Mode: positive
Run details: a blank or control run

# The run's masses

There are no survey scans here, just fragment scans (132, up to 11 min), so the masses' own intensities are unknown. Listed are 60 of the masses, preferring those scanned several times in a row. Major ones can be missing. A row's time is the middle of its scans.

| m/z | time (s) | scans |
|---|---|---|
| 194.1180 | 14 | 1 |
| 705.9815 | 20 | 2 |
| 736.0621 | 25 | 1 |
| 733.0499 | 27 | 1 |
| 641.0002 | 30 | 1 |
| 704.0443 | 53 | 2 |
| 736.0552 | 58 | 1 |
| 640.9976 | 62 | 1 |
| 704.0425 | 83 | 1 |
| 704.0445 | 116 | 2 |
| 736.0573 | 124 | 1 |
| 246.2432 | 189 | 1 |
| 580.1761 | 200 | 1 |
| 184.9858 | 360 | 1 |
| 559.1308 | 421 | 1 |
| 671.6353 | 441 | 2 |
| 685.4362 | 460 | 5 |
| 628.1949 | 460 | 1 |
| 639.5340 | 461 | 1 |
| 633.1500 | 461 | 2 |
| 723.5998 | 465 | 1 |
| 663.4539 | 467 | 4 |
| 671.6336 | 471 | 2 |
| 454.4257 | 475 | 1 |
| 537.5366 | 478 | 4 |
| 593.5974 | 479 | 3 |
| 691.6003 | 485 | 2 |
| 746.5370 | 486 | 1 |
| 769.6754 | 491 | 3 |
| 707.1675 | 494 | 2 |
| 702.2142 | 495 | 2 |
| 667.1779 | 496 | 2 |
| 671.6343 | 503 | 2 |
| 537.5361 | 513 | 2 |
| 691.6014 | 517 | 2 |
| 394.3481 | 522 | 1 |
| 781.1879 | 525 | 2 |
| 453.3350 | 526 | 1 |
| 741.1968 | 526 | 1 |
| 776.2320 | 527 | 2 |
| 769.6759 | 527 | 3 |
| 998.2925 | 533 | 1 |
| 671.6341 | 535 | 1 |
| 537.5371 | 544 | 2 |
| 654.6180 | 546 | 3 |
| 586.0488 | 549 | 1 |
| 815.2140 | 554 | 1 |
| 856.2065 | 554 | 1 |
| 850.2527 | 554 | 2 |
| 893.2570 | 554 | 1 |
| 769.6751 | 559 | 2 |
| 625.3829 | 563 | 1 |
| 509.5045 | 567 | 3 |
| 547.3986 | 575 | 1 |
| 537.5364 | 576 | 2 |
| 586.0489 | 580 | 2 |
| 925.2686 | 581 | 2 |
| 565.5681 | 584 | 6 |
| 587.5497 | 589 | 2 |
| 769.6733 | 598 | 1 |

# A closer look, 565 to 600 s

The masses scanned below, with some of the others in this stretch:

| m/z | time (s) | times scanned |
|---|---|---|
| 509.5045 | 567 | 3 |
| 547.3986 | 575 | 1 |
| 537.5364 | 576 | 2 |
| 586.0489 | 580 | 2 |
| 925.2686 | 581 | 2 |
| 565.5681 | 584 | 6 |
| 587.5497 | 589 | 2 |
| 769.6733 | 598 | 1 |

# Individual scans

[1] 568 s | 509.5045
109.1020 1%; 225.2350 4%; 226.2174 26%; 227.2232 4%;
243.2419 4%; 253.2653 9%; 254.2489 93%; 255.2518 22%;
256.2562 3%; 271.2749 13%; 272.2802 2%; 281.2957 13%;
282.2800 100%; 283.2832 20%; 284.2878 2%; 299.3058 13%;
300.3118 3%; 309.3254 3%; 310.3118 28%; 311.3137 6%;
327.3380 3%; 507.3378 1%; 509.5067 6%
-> [M+H]+ of C32H64N2O2; a weak lead is N-[2-(tetradecanoylamino)ethyl]hexadecanamide, CCCCCCCCCCCCCCCC(=O)NCCNC(=O)CCCCCCCCCCCCC or something close to it. Confidence 0.50. Class: Fatty Acyls.
Peak assignments: 226.2174 C14H28NO+; 254.2489 C16H32NO+; 271.2749 C16H35N2O+; 281.2957 C18H37N2+; 282.2800 C18H36NO+; 299.3058 C18H39N2O+; 310.3118 C20H40NO+ (C12H25NO lost); 509.5067 C32H65N2O2+ precursor

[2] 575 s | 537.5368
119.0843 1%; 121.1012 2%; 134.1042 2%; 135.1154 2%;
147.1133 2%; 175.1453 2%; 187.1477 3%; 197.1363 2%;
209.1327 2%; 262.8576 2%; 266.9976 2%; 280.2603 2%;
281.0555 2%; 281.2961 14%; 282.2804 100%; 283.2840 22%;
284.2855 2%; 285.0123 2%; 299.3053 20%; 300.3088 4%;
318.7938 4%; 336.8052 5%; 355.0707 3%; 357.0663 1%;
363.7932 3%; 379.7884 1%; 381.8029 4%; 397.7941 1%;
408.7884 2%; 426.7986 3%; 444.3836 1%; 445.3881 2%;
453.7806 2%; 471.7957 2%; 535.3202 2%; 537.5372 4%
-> Likely formula C34H68N2O2 ([M+H]+, ion C34H69N2O2+). A better scan would help confirm this. Confidence 0.74.
Peak assignments: 281.2961 C18H37N2+; 282.2804 C18H36NO+; 299.3053 C18H39N2O+; 537.5372 C34H69N2O2+ precursor
Chance of each structure for C34H68N2O2 [M+H]+: N-[2-(hexadecanoylamino)ethyl]hexadecanamide, CCCCCCCCCCCCCCCC(=O)NCCNC(=O)CCCCCCCCCCCCCCC 19%; 2-hexyl-N-[2-(2-hexyldecanoylamino)ethyl]decanamide, CCCCCCCCC(CCCCCC)C(=O)NCCNC(=O)C(CCCCCC)CCCCCCCC 4%; not listed 77%

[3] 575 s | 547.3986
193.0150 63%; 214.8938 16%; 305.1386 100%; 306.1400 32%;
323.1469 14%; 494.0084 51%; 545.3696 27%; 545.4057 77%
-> Composition C33H55O6+; not identified further. A better scan would help confirm this.

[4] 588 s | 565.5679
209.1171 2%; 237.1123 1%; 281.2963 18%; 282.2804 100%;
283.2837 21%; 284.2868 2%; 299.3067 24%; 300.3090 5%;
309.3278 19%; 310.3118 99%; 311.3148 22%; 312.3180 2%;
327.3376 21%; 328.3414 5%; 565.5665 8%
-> Likely N-[2-(hexadecanoylamino)ethyl]octadecanamide, CCCCCCCCCCCCCCCCCC(=O)NCCNC(=O)CCCCCCCCCCCCCCC or a close isomer (C36H72N2O2, [M+H]+). Confidence 0.73. Class: Fatty Acyls.
Peak assignments: 281.2963 C18H37N2+; 282.2804 C18H36NO+; 299.3067 C18H39N2O+; 309.3278 C20H41N2+; 310.3118 C20H40NO+; 327.3376 C20H43N2O+; 565.5665 C36H73N2O2+ precursor

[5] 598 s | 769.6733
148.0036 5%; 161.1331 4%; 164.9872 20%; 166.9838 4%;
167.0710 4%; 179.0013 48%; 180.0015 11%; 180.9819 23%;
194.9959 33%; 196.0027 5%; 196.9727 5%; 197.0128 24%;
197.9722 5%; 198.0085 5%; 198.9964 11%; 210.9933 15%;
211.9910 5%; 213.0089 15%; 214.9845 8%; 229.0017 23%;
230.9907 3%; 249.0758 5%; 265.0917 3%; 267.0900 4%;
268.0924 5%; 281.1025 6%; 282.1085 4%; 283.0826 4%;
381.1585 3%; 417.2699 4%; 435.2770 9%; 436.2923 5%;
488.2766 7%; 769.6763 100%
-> Fragments with one fitting formula: 167.0710 C9H11O3+, 161.1331 C12H17+. No confident formula. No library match.

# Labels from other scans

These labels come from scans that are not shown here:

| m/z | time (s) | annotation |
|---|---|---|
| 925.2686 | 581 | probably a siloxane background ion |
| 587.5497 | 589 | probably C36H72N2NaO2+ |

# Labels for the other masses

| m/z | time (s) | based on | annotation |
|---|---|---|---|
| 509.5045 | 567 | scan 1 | tentatively N-[2-(tetradecanoylamino)ethyl]hexadecanamide or an isomer, C32H64N2O2 [M+H]+, usually a lab contaminant |
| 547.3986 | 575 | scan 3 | probably C33H55O6+ |
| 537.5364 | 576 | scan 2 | probably C34H68N2O2 [M+H]+ |
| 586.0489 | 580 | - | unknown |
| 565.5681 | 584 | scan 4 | likely N-[2-(hexadecanoylamino)ethyl]octadecanamide or an isomer, C36H72N2O2 [M+H]+, usually a lab contaminant |
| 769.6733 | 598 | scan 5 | unknown |